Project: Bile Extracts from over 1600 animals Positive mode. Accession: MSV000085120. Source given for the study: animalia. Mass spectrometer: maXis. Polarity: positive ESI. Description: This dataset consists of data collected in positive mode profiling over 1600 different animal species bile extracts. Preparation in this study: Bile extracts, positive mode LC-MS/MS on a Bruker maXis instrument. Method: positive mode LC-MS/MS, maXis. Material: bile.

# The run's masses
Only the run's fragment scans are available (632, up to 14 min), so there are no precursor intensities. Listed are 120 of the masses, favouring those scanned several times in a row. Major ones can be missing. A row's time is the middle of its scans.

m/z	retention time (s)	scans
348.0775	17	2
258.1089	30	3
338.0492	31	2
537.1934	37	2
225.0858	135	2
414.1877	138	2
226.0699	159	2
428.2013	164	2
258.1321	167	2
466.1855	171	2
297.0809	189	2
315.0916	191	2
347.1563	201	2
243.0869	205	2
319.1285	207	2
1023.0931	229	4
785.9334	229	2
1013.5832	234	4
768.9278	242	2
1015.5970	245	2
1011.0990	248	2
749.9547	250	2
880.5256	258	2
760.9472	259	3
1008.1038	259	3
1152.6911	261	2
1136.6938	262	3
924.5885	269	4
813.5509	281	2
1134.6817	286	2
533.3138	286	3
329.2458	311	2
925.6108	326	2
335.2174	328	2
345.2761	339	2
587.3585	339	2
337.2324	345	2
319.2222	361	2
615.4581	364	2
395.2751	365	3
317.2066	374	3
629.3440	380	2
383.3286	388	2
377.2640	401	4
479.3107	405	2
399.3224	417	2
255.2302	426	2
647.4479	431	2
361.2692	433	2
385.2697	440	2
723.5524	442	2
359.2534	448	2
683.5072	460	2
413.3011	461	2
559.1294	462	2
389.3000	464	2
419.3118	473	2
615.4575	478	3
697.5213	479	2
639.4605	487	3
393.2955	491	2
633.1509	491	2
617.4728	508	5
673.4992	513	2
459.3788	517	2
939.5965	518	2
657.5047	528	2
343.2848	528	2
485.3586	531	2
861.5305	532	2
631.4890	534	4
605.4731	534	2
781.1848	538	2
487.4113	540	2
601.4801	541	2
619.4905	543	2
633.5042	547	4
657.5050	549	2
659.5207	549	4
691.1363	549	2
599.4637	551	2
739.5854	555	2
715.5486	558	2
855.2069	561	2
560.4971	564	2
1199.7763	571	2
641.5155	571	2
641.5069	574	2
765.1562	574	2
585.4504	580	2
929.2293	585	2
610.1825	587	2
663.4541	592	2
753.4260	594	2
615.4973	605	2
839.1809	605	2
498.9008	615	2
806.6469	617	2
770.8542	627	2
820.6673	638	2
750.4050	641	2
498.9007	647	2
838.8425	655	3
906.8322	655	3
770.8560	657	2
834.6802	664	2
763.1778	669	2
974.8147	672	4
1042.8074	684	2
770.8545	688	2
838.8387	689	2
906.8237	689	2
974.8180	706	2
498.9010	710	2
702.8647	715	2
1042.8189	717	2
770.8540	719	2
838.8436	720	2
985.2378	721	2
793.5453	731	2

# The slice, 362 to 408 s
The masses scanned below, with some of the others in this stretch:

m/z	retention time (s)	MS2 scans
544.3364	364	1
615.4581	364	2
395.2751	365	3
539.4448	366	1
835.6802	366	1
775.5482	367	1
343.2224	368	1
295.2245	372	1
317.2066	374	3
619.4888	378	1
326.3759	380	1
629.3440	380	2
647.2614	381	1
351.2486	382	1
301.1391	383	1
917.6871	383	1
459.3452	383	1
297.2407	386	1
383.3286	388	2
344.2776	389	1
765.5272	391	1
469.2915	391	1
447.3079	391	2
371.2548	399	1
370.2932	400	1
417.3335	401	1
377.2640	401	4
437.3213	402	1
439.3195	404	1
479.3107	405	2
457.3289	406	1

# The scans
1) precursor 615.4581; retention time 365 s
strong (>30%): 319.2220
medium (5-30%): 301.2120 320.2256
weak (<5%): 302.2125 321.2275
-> Composition C36H64NaO6+; not identified further. Likely class: Fatty Acyls.

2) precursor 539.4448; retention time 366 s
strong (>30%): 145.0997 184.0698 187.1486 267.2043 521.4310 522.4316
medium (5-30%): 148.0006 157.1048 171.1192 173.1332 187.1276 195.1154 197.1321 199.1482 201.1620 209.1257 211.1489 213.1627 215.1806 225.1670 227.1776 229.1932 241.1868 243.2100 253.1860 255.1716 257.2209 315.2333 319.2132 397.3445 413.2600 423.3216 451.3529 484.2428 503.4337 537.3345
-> Losses from the precursor: H2O to 521.4310. No confident formula. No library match.

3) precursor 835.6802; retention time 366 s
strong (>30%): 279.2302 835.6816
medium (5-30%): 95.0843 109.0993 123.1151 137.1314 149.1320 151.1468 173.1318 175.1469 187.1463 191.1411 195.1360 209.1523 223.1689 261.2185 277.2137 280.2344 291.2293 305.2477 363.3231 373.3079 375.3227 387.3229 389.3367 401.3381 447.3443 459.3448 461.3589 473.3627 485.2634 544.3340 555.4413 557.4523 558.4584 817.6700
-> Ion formula probably C54H91O6+.
Peak formulas, by exact mass: 95.0843 = C7H11+ | 109.0993 = C8H13+ | 123.1151 = C9H15+ | 137.1314 = C10H17+ | 149.1320 = C11H17+ | 151.1468 = C11H19+ | 173.1318 = C13H17+ | 175.1469 = C13H19+ | 187.1463 = C14H19+ | 191.1411 = C13H19O+ | 195.1360 = C12H19O2+ | 209.1523 = C13H21O2+ | 223.1689 = C14H23O2+ | 261.2185 = C18H29O+ | 277.2137 = C18H29O2+ | 279.2302 = C18H31O2+ | 291.2293 = C19H31O2+ | 305.2477 = C20H33O2+ | 363.3231 = C24H43O2+ | 373.3079 = C25H41O2+ | 375.3227 = C25H43O2+ | 387.3229 = C26H43O2+ | 389.3367 = C26H45O2+ | 401.3381 = C27H45O2+ | 447.3443 = C28H47O4+ | 459.3448 = C29H47O4+ | 461.3589 = C29H49O4+ | 473.3627 = C30H49O4+ | 555.4413 = C36H59O4+ | 557.4523 = C36H61O4+ | 817.6700 = C54H89O5+ | 835.6816 = C54H91O6+ (precursor)

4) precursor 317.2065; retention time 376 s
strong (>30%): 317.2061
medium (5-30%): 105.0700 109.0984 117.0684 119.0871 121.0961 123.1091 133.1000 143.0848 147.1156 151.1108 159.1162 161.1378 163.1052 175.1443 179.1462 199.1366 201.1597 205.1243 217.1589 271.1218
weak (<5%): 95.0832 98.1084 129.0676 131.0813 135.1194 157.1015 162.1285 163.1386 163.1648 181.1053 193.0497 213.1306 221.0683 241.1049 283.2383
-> Composition C18H30NaO3+; not identified further. Another ion of the same compound would help confirm this.

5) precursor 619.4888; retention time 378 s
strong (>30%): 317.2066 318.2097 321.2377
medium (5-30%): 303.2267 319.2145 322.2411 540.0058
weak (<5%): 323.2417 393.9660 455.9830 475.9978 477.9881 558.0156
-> Composition C36H68NaO6+; not identified further.
Peak formulas, by exact mass: 303.2267 = C18H32NaO2+

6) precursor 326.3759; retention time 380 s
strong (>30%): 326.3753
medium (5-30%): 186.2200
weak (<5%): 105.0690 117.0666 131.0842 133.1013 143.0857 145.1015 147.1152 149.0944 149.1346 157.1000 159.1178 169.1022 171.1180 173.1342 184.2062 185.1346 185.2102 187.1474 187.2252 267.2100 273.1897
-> Tentatively Didecyl-dimethylammonium, CCCCCCCCCC[N+](C)(C)CCCCCCCCCC or a related isomer (C22H48N, [M]+). Likely class: Organonitrogen compounds.
Peak formulas, by exact mass: 184.2062 = C12H26N+ | 186.2200 = C12H28N+ | 326.3753 = C22H48N+ (precursor)

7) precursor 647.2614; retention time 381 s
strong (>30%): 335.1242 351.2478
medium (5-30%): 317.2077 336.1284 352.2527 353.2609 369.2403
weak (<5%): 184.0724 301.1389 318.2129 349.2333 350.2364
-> Ion formula probably C38H40NaO8+. This scan alone may not settle the call.

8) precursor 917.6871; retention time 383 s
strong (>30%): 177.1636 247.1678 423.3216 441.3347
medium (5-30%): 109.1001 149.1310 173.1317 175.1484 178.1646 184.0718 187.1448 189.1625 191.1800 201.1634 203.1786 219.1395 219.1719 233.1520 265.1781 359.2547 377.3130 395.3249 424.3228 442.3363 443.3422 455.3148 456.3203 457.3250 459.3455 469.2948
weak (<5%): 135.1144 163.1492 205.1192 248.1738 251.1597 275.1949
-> Composition C58H93O8+; not identified further.
Peak formulas, by exact mass: 109.1001 = C8H13+ | 135.1144 = C10H15+ | 149.1310 = C11H17+ | 173.1317 = C13H17+ | 175.1484 = C13H19+ | 177.1636 = C13H21+ | 189.1625 = C14H21+ | 191.1800 = C14H23+ | 201.1634 = C15H21+ | 203.1786 = C15H23+ | 205.1192 = C13H17O2+ | 219.1719 = C15H23O+ | 233.1520 = C15H21O2+ | 247.1678 = C16H23O2+ | 265.1781 = C16H25O3+ | 359.2547 = C23H35O3+ | 395.3249 = C28H43O+ | 423.3216 = C29H43O2+ | 441.3347 = C29H45O3+ | 455.3148 = C29H43O4+ | 457.3250 = C29H45O4+ | 459.3455 = C29H47O4+ | 469.2948 = C29H41O5+

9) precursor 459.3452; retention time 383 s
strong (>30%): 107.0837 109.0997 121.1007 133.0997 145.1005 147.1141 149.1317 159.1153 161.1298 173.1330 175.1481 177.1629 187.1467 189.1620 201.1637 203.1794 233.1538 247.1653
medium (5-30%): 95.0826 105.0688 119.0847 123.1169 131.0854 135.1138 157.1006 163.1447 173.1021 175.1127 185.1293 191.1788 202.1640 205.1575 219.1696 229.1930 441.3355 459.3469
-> Likely formula C29H46O4 ([M+H]+, ion C29H47O4+). Likely class: Prenol lipids.
Peak formulas, by exact mass: 105.0688 = C8H9+ | 107.0837 = C8H11+ | 109.0997 = C8H13+ | 119.0847 = C9H11+ | 121.1007 = C9H13+ | 123.1169 = C9H15+ | 131.0854 = C10H11+ | 133.0997 = C10H13+ | 145.1005 = C11H13+ | 149.1317 = C11H17+ | 157.1006 = C12H13+ | 159.1153 = C12H15+ | 173.1330 = C13H17+ | 175.1481 = C13H19+ | 177.1629 = C13H21+ | 187.1467 = C14H19+ | 189.1620 = C14H21+ | 191.1788 = C14H23+ | 201.1637 = C15H21+ | 203.1794 = C15H23+ | 205.1575 = C14H21O+ | 229.1930 = C17H25+ | 233.1538 = C15H21O2+ | 247.1653 = C16H23O2+ | 441.3355 = C29H45O3+ | 459.3469 = C29H47O4+ (precursor)

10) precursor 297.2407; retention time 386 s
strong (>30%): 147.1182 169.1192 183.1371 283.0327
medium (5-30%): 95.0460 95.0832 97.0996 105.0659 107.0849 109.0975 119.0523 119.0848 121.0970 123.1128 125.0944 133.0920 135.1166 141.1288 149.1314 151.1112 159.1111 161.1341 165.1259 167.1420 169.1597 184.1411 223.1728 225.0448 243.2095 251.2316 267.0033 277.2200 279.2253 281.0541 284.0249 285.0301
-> Ion formula probably C18H33O3+. Much of the strong signal is not assigned to this ion.

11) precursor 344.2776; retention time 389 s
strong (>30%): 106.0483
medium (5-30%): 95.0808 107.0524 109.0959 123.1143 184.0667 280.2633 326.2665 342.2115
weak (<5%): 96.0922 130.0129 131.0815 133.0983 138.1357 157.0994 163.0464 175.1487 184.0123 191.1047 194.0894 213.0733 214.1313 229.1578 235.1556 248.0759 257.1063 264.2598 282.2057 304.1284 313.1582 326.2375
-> Composition C19H38NO4+; not identified further. Likely class: Carboxylic acids and derivatives.
Peak formulas, by exact mass: 106.0483 = C3H8NO3+ | 280.2633 = C18H34NO+ | 326.2665 = C19H36NO3+

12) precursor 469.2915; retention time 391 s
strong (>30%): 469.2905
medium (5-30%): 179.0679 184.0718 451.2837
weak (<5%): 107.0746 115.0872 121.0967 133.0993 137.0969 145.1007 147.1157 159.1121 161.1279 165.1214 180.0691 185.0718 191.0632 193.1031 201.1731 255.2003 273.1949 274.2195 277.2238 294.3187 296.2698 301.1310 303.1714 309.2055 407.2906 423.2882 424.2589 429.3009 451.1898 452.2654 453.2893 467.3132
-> Losses from the precursor: NH3 to 452.2654, CH2O2 to 423.2882. Small ions: 165.1214 C6H17N2O3+, 145.1007 C11H13+, 115.0872 C5H11N2O+. No confident formula. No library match.

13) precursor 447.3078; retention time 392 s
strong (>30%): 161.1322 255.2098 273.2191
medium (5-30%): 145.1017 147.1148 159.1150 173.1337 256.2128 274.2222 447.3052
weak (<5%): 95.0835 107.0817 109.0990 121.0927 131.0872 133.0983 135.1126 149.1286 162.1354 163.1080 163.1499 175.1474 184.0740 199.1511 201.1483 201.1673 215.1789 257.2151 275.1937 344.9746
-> Likely formula C27H42O5 ([M+H]+, ion C27H43O5+). Likely class: Steroids and steroid derivatives.
Peak formulas, by exact mass: 145.1017 = C11H13+ | 147.1148 = C11H15+ | 159.1150 = C12H15+ | 161.1322 = C12H17+ | 255.2098 = C19H27+ | 273.2191 = C19H29O+ | 447.3052 = C27H43O5+ (precursor)

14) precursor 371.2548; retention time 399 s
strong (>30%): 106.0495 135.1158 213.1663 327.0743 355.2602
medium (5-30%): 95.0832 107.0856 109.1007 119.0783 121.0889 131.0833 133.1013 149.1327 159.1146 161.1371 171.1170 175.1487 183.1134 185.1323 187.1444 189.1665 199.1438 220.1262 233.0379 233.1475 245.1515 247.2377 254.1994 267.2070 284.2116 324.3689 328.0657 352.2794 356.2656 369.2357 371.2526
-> Ion formula probably C22H36NaO3+. Another ion of the same compound would help confirm this.

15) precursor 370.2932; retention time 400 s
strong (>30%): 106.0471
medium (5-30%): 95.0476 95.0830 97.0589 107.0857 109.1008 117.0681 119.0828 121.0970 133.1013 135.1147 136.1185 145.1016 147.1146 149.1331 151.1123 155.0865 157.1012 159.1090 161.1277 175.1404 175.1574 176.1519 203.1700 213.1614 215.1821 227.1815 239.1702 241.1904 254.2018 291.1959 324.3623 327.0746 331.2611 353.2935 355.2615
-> Ion formula probably C21H40NO4+. Much of the strong signal is not assigned to this ion.

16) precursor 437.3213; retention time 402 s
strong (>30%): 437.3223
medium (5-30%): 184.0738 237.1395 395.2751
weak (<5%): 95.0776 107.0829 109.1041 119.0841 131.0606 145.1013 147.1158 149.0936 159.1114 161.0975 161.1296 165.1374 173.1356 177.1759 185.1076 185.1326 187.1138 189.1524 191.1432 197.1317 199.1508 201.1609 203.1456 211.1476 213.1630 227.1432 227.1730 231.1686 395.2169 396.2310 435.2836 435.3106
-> Losses from the precursor: C3H6 to 395.2751. No confident formula. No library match.

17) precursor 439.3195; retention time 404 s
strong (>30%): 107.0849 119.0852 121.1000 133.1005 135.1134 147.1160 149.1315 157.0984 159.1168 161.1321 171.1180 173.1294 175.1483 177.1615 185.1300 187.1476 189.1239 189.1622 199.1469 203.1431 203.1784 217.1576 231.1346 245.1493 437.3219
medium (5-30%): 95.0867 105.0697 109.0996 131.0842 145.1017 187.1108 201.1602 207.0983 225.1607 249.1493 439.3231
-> Composition C29H43O3+; not identified further.
Peak formulas, by exact mass: 105.0697 = C8H9+ | 107.0849 = C8H11+ | 109.0996 = C8H13+ | 119.0852 = C9H11+ | 121.1000 = C9H13+ | 131.0842 = C10H11+ | 133.1005 = C10H13+ | 145.1017 = C11H13+ | 147.1160 = C11H15+ | 149.1315 = C11H17+ | 159.1168 = C12H15+ | 161.1321 = C12H17+ | 175.1483 = C13H19+ | 177.1615 = C13H21+ | 185.1300 = C14H17+ | 187.1108 = C13H15O+ | 187.1476 = C14H19+ | 189.1622 = C14H21+ | 199.1469 = C15H19+ | 203.1431 = C14H19O+ | 203.1784 = C15H23+ | 207.0983 = C12H15O3+ | 217.1576 = C15H21O+ | 225.1607 = C17H21+ | 231.1346 = C15H19O2+ | 249.1493 = C15H21O3+

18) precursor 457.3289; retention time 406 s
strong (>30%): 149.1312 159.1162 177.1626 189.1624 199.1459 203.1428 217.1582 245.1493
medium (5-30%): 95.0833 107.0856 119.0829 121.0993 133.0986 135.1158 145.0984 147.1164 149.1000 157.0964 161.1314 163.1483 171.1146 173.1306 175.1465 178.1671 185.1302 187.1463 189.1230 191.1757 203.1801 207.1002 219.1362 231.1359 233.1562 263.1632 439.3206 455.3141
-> Likely formula C29H44O4 ([M+H]+, ion C29H45O4+).
Peak formulas, by exact mass: 95.0833 = C7H11+ | 107.0856 = C8H11+ | 121.0993 = C9H13+ | 135.1158 = C10H15+ | 147.1164 = C11H15+ | 149.1312 = C11H17+ | 159.1162 = C12H15+ | 161.1314 = C12H17+ | 163.1483 = C12H19+ | 171.1146 = C13H15+ | 173.1306 = C13H17+ | 175.1465 = C13H19+ | 177.1626 = C13H21+ | 185.1302 = C14H17+ | 187.1463 = C14H19+ | 189.1624 = C14H21+ | 199.1459 = C15H19+ | 203.1428 = C14H19O+ | 207.1002 = C12H15O3+ | 217.1582 = C15H21O+ | 219.1362 = C14H19O2+ | 231.1359 = C15H19O2+ | 263.1632 = C16H23O3+ | 439.3206 = C29H43O3+

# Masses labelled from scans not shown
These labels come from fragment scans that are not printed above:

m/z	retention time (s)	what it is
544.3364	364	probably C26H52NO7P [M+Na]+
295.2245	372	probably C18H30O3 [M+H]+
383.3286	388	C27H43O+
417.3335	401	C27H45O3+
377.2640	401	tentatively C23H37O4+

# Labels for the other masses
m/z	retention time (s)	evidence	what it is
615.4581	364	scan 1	C36H64NaO6+
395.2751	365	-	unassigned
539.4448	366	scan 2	unassigned
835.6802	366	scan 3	tentatively C54H91O6+
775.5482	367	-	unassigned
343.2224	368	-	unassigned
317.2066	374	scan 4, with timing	probably [M+Na]+ of the molecule that gives 295.2245 (C18H30O3)
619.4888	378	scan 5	C36H68NaO6+
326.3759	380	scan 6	tentatively Didecyl-dimethylammonium or an isomer, C22H48N [M]+, usually a lab contaminant
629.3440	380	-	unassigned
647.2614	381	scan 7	tentatively C38H40NaO8+
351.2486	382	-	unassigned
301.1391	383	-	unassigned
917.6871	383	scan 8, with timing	probably [2M+H]+ of the molecule that gives 459.3452 (C29H46O4)
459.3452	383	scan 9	probably C29H46O4 [M+H]+
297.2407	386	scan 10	tentatively C18H33O3+ (the spectrum may be mixed)
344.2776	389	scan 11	C19H38NO4+
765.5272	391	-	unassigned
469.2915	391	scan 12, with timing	probably [M+Na]+ of the molecule that gives 447.3079 (C27H42O5)
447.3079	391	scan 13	probably C27H42O5 [M+H]+
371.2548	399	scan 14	tentatively C22H36NaO3+
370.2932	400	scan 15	tentatively C21H40NO4+ (the spectrum may be mixed)
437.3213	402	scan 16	unassigned
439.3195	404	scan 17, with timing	probably [M+H-H2O]+ of the molecule that gives 457.3289 (C29H44O4)
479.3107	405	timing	probably [M+Na]+ of the molecule that gives 457.3289 (C29H44O4)
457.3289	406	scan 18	probably C29H44O4 [M+H]+

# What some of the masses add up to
- At 372 s, 2 masses probably come from one molecule, C18H30O3: 295.2245 [M+H]+ and 317.2066 [M+Na]+.
- At 383 s, 2 masses probably come from one molecule, C29H46O4: 459.3452 [M+H]+ and 917.6871 [2M+H]+.
- At 391 s, 2 masses probably come from one molecule, C27H42O5: 447.3079 [M+H]+ and 469.2915 [M+Na]+.
- At 406 s, 3 masses probably come from one molecule, C29H44O4: 457.3289 [M+H]+, 479.3107 [M+Na]+ and 439.3195 [M+H-H2O]+.